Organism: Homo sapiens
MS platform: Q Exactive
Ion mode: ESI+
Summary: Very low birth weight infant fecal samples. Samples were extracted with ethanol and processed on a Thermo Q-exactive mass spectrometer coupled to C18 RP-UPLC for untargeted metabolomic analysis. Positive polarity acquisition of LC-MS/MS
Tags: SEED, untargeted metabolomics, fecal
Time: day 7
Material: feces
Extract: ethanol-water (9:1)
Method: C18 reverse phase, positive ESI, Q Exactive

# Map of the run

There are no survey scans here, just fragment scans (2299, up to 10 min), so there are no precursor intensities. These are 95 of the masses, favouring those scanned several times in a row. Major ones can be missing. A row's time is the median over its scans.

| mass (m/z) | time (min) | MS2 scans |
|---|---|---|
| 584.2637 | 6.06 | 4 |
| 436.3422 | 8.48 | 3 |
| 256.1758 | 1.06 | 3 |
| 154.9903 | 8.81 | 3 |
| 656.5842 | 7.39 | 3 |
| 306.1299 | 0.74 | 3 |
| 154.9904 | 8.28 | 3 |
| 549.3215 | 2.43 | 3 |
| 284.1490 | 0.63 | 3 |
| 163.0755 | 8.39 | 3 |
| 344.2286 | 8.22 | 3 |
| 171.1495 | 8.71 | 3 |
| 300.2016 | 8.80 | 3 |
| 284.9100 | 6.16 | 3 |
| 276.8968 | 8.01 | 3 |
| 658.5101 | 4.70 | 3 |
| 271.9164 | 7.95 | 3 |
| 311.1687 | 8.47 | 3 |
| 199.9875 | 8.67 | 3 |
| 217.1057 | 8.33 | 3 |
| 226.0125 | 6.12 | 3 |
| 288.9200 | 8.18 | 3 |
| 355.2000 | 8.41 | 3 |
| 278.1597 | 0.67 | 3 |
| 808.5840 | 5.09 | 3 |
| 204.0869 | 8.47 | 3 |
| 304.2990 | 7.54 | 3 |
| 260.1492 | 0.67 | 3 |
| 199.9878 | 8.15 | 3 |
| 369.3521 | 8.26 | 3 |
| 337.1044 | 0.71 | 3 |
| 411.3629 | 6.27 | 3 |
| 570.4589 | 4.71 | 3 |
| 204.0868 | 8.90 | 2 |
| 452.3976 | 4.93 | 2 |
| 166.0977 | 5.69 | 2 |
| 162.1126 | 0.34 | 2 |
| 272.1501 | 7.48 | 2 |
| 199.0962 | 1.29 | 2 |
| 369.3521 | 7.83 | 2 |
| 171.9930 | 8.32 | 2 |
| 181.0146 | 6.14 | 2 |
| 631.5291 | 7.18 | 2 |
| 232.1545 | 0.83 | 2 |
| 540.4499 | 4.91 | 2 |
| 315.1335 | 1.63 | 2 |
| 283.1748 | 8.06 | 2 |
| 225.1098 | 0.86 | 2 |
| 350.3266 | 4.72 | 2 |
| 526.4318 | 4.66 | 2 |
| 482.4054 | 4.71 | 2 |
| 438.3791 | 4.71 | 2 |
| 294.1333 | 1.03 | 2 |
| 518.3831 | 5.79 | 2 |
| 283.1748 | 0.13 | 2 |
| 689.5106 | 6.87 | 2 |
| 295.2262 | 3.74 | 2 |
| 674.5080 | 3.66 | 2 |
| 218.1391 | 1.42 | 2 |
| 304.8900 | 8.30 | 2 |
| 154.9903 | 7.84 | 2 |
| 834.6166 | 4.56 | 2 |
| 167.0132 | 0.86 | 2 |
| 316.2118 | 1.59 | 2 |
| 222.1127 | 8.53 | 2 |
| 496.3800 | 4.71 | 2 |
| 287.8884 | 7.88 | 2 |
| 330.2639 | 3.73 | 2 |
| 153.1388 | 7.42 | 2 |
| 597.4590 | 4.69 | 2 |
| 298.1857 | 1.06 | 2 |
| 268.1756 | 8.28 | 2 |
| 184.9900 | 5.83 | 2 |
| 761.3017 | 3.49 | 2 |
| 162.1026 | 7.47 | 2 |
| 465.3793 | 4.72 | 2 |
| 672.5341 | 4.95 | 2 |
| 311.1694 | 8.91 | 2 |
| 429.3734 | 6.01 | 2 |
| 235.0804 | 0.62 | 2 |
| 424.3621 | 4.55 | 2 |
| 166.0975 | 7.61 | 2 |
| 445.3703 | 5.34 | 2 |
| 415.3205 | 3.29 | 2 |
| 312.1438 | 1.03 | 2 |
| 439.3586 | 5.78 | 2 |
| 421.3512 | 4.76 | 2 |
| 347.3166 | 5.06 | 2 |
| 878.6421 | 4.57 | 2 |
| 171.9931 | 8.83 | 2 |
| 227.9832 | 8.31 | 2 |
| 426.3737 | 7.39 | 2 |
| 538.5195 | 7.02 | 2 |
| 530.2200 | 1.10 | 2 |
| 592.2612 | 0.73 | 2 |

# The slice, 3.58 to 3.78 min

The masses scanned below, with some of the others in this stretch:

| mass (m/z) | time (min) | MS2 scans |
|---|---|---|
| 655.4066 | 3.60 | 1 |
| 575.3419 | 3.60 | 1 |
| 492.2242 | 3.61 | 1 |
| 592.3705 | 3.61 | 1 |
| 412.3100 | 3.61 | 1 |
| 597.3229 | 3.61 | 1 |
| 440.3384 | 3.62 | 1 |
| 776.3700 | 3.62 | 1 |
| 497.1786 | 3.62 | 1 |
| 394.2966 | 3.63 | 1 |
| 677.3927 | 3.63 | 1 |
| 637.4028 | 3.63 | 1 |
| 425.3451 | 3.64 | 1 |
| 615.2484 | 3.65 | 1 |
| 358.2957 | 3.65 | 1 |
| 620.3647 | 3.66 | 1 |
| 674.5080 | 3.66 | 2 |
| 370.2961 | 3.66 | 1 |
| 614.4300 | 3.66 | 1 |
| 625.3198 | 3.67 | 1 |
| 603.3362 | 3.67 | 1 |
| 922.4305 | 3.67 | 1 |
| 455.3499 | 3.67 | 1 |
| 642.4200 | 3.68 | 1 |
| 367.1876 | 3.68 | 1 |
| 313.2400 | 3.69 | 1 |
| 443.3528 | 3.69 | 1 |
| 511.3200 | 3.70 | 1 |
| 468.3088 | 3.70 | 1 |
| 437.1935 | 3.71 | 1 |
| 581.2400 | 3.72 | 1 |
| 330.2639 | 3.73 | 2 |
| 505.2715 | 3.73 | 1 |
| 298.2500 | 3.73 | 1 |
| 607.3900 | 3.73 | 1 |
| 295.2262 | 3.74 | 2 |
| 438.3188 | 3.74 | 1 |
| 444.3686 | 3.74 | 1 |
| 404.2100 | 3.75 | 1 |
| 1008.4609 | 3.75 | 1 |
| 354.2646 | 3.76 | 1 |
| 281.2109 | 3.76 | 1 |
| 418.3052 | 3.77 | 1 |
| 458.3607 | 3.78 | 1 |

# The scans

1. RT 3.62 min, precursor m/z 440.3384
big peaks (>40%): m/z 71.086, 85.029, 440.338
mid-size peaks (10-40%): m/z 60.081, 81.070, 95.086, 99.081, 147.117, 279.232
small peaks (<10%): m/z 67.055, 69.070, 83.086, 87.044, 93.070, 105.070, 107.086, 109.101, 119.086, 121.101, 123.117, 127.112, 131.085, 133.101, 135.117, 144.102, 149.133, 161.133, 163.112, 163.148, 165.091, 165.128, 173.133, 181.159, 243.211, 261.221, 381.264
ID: Lipid: CAR 18:2;O (C25H45NO5, [M+H]+).
Peak formulas, by exact mass:
60.081 = C3H10N+
67.055 = C5H7+
69.070 = C5H9+
71.086 = C5H11+
81.070 = C6H9+
83.086 = C6H11+
85.029 = C4H5O2+
87.044 = C4H7O2+
93.070 = C7H9+
95.086 = C7H11+
99.081 = C6H11O+
105.070 = C8H9+
107.086 = C8H11+
109.101 = C8H13+
119.086 = C9H11+
121.101 = C9H13+
123.117 = C9H15+
127.112 = C8H15O+
131.085 = C10H11+
133.101 = C10H13+
135.117 = C10H15+
144.102 = C7H14NO2+
147.117 = C11H15+
149.133 = C11H17+
161.133 = C12H17+
163.112 = C11H15O+
163.148 = C12H19+
165.091 = C10H13O2+
165.128 = C11H17O+
173.133 = C13H17+
181.159 = C12H21O+
261.221 = C18H29O+
279.232 = C18H31O2+
381.264 = C22H37O5+ (C3H9N lost)
440.338 = C25H46NO5+ precursor

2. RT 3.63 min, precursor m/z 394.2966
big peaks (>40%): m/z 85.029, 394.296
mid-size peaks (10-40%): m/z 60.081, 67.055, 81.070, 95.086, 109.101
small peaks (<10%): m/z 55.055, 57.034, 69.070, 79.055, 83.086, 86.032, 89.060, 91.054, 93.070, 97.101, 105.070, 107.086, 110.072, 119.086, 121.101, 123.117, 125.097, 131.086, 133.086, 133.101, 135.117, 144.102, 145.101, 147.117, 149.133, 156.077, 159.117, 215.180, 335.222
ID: Fragments are those of a acylcarnitine. Mass fits CAR 16:3, C23H39NO4, as [M+H]+. Double-bond position and branching are not determined.
Peak formulas, by exact mass:
60.081 = C3H10N+
67.055 = C5H7+
69.070 = C5H9+
79.055 = C6H7+
81.070 = C6H9+
85.029 = C4H5O2+
93.070 = C7H9+
95.086 = C7H11+
107.086 = C8H11+
109.101 = C8H13+
121.101 = C9H13+
123.117 = C9H15+
144.102 = C7H14NO2+
394.296 = C23H40NO4+ precursor

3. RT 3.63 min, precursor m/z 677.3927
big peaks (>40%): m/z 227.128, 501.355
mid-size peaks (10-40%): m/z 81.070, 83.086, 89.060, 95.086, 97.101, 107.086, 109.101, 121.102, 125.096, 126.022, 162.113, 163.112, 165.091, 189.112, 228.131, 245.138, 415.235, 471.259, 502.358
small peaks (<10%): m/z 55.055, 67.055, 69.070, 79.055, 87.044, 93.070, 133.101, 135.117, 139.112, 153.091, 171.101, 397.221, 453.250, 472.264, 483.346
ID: Small ions: 162.113 C7H16NO3+, 139.112 C9H15O+, 135.117 C10H15+, 133.101 C10H13+, 121.102 C9H13+, 109.101 C8H13+, 107.086 C8H11+, 97.101 C7H13+, 95.086 C7H11+, 93.070 C7H9+, 89.060 C4H9O2+, 87.044 C4H7O2+, 83.086 C6H11+, 81.070 C6H9+, 79.055 C6H7+, 69.070 C5H9+, 67.055 C5H7+, 55.055 C4H7+. Commonly read as 89.060 (polyethylene glycol unit), though other structures fit.

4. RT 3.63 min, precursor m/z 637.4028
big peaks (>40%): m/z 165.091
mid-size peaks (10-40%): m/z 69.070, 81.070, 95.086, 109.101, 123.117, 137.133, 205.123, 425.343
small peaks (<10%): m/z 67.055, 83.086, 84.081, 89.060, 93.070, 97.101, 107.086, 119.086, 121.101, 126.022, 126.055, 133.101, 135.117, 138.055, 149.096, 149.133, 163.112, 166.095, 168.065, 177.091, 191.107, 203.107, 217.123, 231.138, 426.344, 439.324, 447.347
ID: Small ions: 137.133 C10H17+, 135.117 C10H15+, 123.117 C9H15+, 121.101 C9H13+, 109.101 C8H13+, 107.086 C8H11+, 97.101 C7H13+, 95.086 C7H11+, 93.070 C7H9+, 89.060 C4H9O2+, 83.086 C6H11+, 81.070 C6H9+, 69.070 C5H9+.

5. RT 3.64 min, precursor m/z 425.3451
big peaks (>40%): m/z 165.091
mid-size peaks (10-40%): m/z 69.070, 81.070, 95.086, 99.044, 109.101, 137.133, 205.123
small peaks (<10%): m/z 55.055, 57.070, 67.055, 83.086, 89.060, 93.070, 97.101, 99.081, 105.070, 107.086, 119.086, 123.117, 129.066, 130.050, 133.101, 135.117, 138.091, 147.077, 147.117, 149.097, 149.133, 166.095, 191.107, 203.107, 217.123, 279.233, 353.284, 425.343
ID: Tentatively alpha-Tocotrienol, CC(C)=CCCC(C)=CCCC(C)=CCCC1(C)CCc2c(C)c(O)c(C)c(C)c2O1 (C29H44O2, [M+H]+). Estimated probability 0.64. Likely class: Prenol lipids.
Chance of each structure for C29H44O2 [M+H]+:
alpha-Tocotrienol, CC(C)=CCCC(C)=CCCC(C)=CCCC1(C)CCc2c(C)c(O)c(C)c(C)c2O1 0.64
C=CC(=C(C)CCC=C(C)CCCC(C)C)C1(C)CCc2c(C)c(O)c(C)c(C)c2O1 0.03
other 0.33
Peak formulas, by exact mass:
55.055 = C4H7+
57.070 = C4H9+
67.055 = C5H7+
69.070 = C5H9+
81.070 = C6H9+
83.086 = C6H11+
93.070 = C7H9+
95.086 = C7H11+
97.101 = C7H13+
99.044 = C5H7O2+
99.081 = C6H11O+
105.070 = C8H9+
107.086 = C8H11+
109.101 = C8H13+
119.086 = C9H11+
123.117 = C9H15+
133.101 = C10H13+
135.117 = C10H15+
137.133 = C10H17+
147.117 = C11H15+
149.097 = C10H13O+
149.133 = C11H17+
165.091 = C10H13O2+
191.107 = C12H15O2+
203.107 = C13H15O2+
205.123 = C13H17O2+
217.123 = C14H17O2+
279.233 = C18H31O2+
353.284 = C25H37O+ (C4H8O lost)
425.343 = C29H45O2+ precursor

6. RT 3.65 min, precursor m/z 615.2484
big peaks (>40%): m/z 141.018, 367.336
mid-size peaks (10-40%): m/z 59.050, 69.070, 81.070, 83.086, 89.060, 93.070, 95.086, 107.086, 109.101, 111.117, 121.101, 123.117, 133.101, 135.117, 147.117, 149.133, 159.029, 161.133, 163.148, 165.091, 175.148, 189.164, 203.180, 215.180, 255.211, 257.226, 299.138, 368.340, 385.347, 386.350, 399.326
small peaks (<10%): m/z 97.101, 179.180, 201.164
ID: Small ions: 163.148 C12H19+, 161.133 C12H17+, 149.133 C11H17+, 147.117 C11H15+, 135.117 C10H15+, 133.101 C10H13+, 123.117 C9H15+, 121.101 C9H13+, 111.117 C8H15+, 109.101 C8H13+, 107.086 C8H11+, 97.101 C7H13+, 95.086 C7H11+, 93.070 C7H9+, 89.060 C4H9O2+, 83.086 C6H11+, 81.070 C6H9+, 69.070 C5H9+, 59.050 C3H7O+.

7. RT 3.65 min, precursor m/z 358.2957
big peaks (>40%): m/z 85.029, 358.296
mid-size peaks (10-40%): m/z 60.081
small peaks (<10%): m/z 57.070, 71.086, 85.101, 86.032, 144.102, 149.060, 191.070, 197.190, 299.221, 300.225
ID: Level 3: CAR 13:0 | C20H39NO4 | [M+H]+.
Peak formulas, by exact mass:
60.081 = C3H10N+
85.029 = C4H5O2+
197.190 = C13H25O+
299.221 = C17H31O4+ (C3H9N lost)
358.296 = C20H40NO4+ precursor

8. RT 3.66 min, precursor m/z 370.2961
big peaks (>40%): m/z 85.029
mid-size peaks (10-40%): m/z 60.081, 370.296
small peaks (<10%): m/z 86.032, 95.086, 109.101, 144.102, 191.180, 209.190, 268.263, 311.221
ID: CAR 14:1, C21H39NO4, [M+H]+; acylcarnitine by its class-specific fragments. Double-bond position and branching are not determined.
Peak formulas, by exact mass:
60.081 = C3H10N+
85.029 = C4H5O2+
268.263 = C17H34NO+
311.221 = C18H31O4+ (C3H9N lost)
370.296 = C21H40NO4+ precursor

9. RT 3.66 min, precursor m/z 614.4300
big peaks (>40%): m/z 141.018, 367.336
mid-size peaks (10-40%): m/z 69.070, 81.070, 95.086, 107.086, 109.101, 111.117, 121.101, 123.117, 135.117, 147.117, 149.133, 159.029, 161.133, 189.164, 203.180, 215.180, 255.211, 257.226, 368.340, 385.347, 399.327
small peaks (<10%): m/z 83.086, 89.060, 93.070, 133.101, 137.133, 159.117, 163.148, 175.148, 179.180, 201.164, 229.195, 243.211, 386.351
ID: Likely formula C33H56O9 ([M+NH4]+, ion C33H60NO9+). Estimated probability 0.98. Likely class: Steroids and steroid derivatives.
Peak formulas, by exact mass:
69.070 = C5H9+
81.070 = C6H9+
83.086 = C6H11+
93.070 = C7H9+
95.086 = C7H11+
107.086 = C8H11+
109.101 = C8H13+
111.117 = C8H15+
121.101 = C9H13+
123.117 = C9H15+
133.101 = C10H13+
135.117 = C10H15+
137.133 = C10H17+
141.018 = C6H5O4+
147.117 = C11H15+
149.133 = C11H17+
159.029 = C6H7O5+
159.117 = C12H15+
161.133 = C12H17+
163.148 = C12H19+
175.148 = C13H19+
179.180 = C13H23+
189.164 = C14H21+
201.164 = C15H21+
203.180 = C15H23+
215.180 = C16H23+
229.195 = C17H25+
243.211 = C18H27+
255.211 = C19H27+
257.226 = C19H29+
385.347 = C27H45O+

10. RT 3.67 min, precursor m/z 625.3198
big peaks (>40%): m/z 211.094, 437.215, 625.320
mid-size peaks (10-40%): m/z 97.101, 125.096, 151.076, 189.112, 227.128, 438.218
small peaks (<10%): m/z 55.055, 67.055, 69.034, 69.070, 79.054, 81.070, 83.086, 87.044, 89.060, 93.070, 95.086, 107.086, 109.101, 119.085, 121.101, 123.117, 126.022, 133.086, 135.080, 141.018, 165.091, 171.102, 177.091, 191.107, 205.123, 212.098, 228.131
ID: Ion formula probably C30H50NaO12+.
Peak formulas, by exact mass:
55.055 = C4H7+
67.055 = C5H7+
69.034 = C4H5O+
69.070 = C5H9+
79.054 = C6H7+
81.070 = C6H9+
83.086 = C6H11+
87.044 = C4H7O2+
89.060 = C4H9O2+
93.070 = C7H9+
95.086 = C7H11+
97.101 = C7H13+
107.086 = C8H11+
109.101 = C8H13+
119.085 = C9H11+
121.101 = C9H13+
123.117 = C9H15+
125.096 = C8H13O+
133.086 = C6H13O3+
135.080 = C9H11O+
141.018 = C6H5O4+
151.076 = C9H11O2+
165.091 = C10H13O2+
171.102 = C9H15O3+
177.091 = C11H13O2+
189.112 = C9H17O4+
191.107 = C12H15O2+
205.123 = C13H17O2+
211.094 = C9H16NaO4+
227.128 = C12H19O4+
625.320 = C30H50NaO12+ precursor

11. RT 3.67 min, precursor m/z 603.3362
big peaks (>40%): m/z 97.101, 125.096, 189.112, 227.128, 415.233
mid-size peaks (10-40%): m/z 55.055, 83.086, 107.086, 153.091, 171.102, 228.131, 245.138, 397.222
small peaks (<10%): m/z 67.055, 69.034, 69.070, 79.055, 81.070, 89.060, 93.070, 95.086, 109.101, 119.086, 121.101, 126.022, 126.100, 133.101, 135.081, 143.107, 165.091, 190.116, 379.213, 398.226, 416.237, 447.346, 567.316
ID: Ion formula probably C30H51O12+.
Peak formulas, by exact mass:
55.055 = C4H7+
67.055 = C5H7+
69.034 = C4H5O+
69.070 = C5H9+
79.055 = C6H7+
81.070 = C6H9+
83.086 = C6H11+
89.060 = C4H9O2+
93.070 = C7H9+
95.086 = C7H11+
97.101 = C7H13+
107.086 = C8H11+
109.101 = C8H13+
125.096 = C8H13O+
135.081 = C9H11O+
143.107 = C8H15O2+
153.091 = C9H13O2+
165.091 = C10H13O2+
171.102 = C9H15O3+
189.112 = C9H17O4+
227.128 = C12H19O4+
245.138 = C12H21O5+
379.213 = C21H31O6+
397.222 = C21H33O7+
415.233 = C21H35O8+
567.316 = C30H47O10+ (2 H2O lost)

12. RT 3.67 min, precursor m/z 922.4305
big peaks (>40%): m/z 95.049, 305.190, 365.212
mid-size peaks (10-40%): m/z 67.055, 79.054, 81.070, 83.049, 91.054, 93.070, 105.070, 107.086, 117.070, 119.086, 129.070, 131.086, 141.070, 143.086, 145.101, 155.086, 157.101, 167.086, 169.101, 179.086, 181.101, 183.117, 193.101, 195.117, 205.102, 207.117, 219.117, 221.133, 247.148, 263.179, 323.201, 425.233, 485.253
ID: Small ions: 169.101 C13H13+, 157.101 C12H13+, 155.086 C12H11+, 145.101 C11H13+, 143.086 C11H11+, 141.070 C11H9+, 131.086 C10H11+, 129.070 C10H9+, 119.086 C9H11+, 117.070 C9H9+, 107.086 C8H11+, 105.070 C8H9+, 93.070 C7H9+, 91.054 C7H7+, 83.049 C5H7O+, 81.070 C6H9+, 79.054 C6H7+, 67.055 C5H7+. Commonly read as 91.054 (benzyl or tropylium), though other structures fit.

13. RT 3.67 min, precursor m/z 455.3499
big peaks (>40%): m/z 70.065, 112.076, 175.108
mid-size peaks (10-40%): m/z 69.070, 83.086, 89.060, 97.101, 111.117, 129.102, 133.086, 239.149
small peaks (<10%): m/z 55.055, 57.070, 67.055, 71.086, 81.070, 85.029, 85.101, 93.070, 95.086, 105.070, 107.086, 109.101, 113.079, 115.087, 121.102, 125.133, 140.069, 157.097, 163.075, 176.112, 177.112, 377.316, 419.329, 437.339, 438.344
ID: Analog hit: a known compound | CCCCCCCCCCCCCCCC(=O)NCCCC(NC(C)=O)C(=O)O | [M+H]+ | delta +42.0106 | +C2H2O. 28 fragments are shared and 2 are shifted. That gives C25H46N2O5 ([M+H]+). Treat the relationship as a lead only.
Peak formulas, by exact mass:
57.070 = C4H9+
67.055 = C5H7+
69.070 = C5H9+
70.065 = C4H8N+
71.086 = C5H11+
81.070 = C6H9+
83.086 = C6H11+
93.070 = C7H9+
95.086 = C7H11+
97.101 = C7H13+
105.070 = C8H9+
107.086 = C8H11+
109.101 = C8H13+
112.076 = C6H10NO+
115.087 = C5H11N2O+
121.102 = C9H13+
129.102 = C6H13N2O+
157.097 = C7H13N2O2+
175.108 = C7H15N2O3+
437.339 = C25H45N2O4+ (H2O lost)

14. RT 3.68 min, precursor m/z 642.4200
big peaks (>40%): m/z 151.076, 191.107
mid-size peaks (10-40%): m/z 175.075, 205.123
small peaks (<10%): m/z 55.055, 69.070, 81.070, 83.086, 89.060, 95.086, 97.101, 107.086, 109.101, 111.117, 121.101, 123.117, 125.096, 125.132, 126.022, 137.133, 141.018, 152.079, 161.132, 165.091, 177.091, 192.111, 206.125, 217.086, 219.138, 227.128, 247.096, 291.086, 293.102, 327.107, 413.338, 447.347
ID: Likely formula C34H56O10 ([M+NH4]+, ion C34H60NO10+). Estimated probability 0.99.
Peak formulas, by exact mass:
69.070 = C5H9+
81.070 = C6H9+
83.086 = C6H11+
95.086 = C7H11+
97.101 = C7H13+
109.101 = C8H13+
123.117 = C9H15+
141.018 = C6H5O4+
151.076 = C9H11O2+
165.091 = C10H13O2+
175.075 = C11H11O2+
177.091 = C11H13O2+
191.107 = C12H15O2+
205.123 = C13H17O2+
217.086 = C13H13O3+
291.086 = C15H15O6+

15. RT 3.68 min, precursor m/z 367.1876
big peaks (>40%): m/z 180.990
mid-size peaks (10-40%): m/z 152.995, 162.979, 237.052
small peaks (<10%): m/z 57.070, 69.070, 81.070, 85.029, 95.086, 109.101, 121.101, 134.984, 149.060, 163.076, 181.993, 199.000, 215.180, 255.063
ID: Likely formula C16H31O7P ([M+H]+, ion C16H32O7P+). Estimated probability 0.91.
Chance of each structure for C16H31O7P [M+H]+:
CCCCOC(=O)CC(C(=O)O)P(=O)(OCCCC)OCCCC (in silico) 0.07
CCCCOC(=O)CC(C(=O)OCCCC)P(=O)(OCC)OCC (in silico) 0.05
other 0.88
Peak formulas, by exact mass:
85.029 = C4H5O2+
95.086 = C7H11+
109.101 = C8H13+
152.995 = C3H6O5P+
162.979 = C4H4O5P+
180.990 = C4H6O6P+
199.000 = C4H8O7P+
237.052 = C8H14O6P+
255.063 = C8H16O7P+

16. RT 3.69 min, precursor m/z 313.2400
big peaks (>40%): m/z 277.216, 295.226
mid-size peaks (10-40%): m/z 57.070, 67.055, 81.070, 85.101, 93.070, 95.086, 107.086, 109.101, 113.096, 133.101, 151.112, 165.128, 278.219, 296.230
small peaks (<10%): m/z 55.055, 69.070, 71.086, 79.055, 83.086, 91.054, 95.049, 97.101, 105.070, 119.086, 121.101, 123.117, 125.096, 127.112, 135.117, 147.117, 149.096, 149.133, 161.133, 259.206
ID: Small ions: 135.117 C10H15+, 123.117 C9H15+, 121.101 C9H13+, 109.101 C8H13+, 107.086 C8H11+, 105.070 C8H9+, 97.101 C7H13+, 95.086 C7H11+, 93.070 C7H9+, 91.054 C7H7+, 85.101 C6H13+, 83.086 C6H11+, 81.070 C6H9+, 79.055 C6H7+, 69.070 C5H9+, 67.055 C5H7+, 57.070 C4H9+.

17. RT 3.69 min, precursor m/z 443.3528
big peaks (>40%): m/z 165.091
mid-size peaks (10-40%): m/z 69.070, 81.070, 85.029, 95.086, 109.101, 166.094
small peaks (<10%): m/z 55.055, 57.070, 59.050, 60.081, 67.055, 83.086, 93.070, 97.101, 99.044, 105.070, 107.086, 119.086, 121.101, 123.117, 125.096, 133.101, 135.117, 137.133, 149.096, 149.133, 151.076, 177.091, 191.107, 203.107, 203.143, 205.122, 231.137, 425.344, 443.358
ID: Ion formula C29H47O3+; adduct and structure open. Estimated probability 0.99.
Peak formulas, by exact mass:
55.055 = C4H7+
59.050 = C3H7O+
67.055 = C5H7+
69.070 = C5H9+
81.070 = C6H9+
83.086 = C6H11+
85.029 = C4H5O2+
93.070 = C7H9+
95.086 = C7H11+
97.101 = C7H13+
107.086 = C8H11+
109.101 = C8H13+
119.086 = C9H11+
121.101 = C9H13+
123.117 = C9H15+
137.133 = C10H17+
149.096 = C10H13O+
151.076 = C9H11O2+
165.091 = C10H13O2+
177.091 = C11H13O2+
191.107 = C12H15O2+
205.122 = C13H17O2+
443.358 = C29H47O3+ precursor

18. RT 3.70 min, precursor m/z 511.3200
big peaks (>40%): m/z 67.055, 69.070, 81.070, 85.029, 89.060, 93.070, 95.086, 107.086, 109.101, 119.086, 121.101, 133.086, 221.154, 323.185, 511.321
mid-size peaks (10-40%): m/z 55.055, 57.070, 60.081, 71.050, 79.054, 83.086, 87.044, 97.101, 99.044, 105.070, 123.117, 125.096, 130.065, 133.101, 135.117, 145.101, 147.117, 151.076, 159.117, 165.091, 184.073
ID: Small ions: 159.117 C12H15+, 147.117 C11H15+, 145.101 C11H13+, 135.117 C10H15+, 133.101 C10H13+, 130.065 C9H8N+, 123.117 C9H15+, 121.101 C9H13+, 119.086 C9H11+, 109.101 C8H13+, 107.086 C8H11+, 105.070 C8H9+, 97.101 C7H13+, 95.086 C7H11+, 93.070 C7H9+, 89.060 C4H9O2+, 87.044 C4H7O2+, 85.029 C4H5O2+, 83.086 C6H11+, 81.070 C6H9+, 79.054 C6H7+, 71.050 C4H7O+, 69.070 C5H9+, 67.055 C5H7+, 60.081 C3H10N+, 57.070 C4H9+, 55.055 C4H7+. Commonly read as 130.065 (indole methylene), 89.060 (polyethylene glycol unit), 85.029 (the acylcarnitine marker), though other structures fit.

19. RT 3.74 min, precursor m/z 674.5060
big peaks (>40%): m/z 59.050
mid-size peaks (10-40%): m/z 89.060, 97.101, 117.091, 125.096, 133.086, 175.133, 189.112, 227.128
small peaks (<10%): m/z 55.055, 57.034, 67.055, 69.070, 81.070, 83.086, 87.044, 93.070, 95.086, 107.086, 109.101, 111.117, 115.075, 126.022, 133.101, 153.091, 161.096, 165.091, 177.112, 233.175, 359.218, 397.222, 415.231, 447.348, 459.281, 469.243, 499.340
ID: [M+NH4]+ of C33H68O12, probably PPG (11), CC(O)COC(C)COC(C)COC(C)COC(C)COC(C)COC(C)COC(C)COC(C)COC(C)COC(C)CO. A better scan would help confirm this. Estimated probability 0.78.
Chance of each structure for C33H68O12 [M+NH4]+:
PPG (11), CC(O)COC(C)COC(C)COC(C)COC(C)COC(C)COC(C)COC(C)COC(C)COC(C)COC(C)CO 0.78
other 0.22
Peak formulas, by exact mass:
55.055 = C4H7+
57.034 = C3H5O+
59.050 = C3H7O+
67.055 = C5H7+
69.070 = C5H9+
81.070 = C6H9+
83.086 = C6H11+
87.044 = C4H7O2+
89.060 = C4H9O2+ (piece *COC(C)CO)
95.086 = C7H11+
97.101 = C7H13+
107.086 = C8H11+
109.101 = C8H13+
115.075 = C6H11O2+
117.091 = C6H13O2+
125.096 = C8H13O+
133.086 = C6H13O3+
133.101 = C10H13+
165.091 = C10H13O2+
175.133 = C9H19O3+
177.112 = C8H17O4+
189.112 = C9H17O4+
227.128 = C12H19O4+
233.175 = C12H25O4+

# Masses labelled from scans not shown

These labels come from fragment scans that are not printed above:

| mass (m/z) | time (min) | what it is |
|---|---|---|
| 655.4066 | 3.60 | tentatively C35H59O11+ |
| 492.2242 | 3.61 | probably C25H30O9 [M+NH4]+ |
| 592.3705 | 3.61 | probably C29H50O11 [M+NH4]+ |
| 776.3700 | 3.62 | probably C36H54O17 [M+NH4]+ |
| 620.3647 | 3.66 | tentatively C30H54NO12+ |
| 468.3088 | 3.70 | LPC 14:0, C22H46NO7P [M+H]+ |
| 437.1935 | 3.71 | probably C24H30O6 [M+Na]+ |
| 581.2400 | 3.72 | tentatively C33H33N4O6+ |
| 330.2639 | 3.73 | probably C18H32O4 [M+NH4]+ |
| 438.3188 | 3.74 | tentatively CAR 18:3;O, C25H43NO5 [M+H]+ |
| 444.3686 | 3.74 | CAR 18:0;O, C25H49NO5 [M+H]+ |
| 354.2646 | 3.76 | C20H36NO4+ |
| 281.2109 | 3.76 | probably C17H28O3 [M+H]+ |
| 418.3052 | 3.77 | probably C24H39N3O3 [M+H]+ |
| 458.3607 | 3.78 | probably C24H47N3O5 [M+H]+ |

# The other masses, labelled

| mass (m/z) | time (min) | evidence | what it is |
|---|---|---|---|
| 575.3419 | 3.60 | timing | probably [M+H]+ of the molecule that gives 592.3705 (C29H50O11) |
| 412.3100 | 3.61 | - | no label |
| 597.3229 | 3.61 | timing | probably [M+Na]+ of the molecule that gives 592.3705 (C29H50O11) |
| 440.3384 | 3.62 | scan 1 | CAR 18:2;O, C25H45NO5 [M+H]+ |
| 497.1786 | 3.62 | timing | probably [M+Na]+ of the molecule that gives 492.2242 (C25H30O9) |
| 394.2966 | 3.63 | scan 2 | CAR 16:3, C23H39NO4 [M+H]+ |
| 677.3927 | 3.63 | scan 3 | no label |
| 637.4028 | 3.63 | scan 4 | no label |
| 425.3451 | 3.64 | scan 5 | tentatively alpha-Tocotrienol, C29H44O2 [M+H]+ |
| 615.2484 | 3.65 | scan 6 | no label |
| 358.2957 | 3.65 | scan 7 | CAR 13:0, C20H39NO4 [M+H]+ |
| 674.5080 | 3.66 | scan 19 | likely PPG (11), C33H68O12 [M+NH4]+, usually a lab contaminant |
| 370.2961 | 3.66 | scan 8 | CAR 14:1, C21H39NO4 [M+H]+ |
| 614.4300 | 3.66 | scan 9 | probably C33H56O9 [M+NH4]+ |
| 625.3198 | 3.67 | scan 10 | tentatively C30H50NaO12+ |
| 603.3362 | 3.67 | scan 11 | tentatively C30H51O12+ |
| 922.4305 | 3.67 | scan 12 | no label |
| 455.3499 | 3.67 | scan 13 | probably C25H46N2O5 [M+H]+ |
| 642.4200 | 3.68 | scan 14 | probably C34H56O10 [M+NH4]+ |
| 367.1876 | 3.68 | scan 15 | probably C16H31O7P [M+H]+ |
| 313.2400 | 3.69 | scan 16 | no label |
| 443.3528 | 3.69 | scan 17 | C29H47O3+ |
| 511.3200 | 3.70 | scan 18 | no label |
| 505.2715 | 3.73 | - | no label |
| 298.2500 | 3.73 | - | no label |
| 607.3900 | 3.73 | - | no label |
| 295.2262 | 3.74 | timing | probably [M+H-H2O]+ of the molecule that gives 330.2639 (C18H32O4) |
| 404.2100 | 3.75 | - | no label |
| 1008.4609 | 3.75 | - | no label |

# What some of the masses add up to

- At 3.61 min, 2 masses probably come from one molecule, C25H30O9: 492.2242 [M+NH4]+ and 497.1786 [M+Na]+.
- At 3.61 min, 3 masses probably come from one molecule, C29H50O11: 592.3705 [M+NH4]+, 575.3419 [M+H]+ and 597.3229 [M+Na]+.
- At 3.73 min, 2 masses probably come from one molecule, C18H32O4: 330.2639 [M+NH4]+ and 295.2262 [M+H-H2O]+.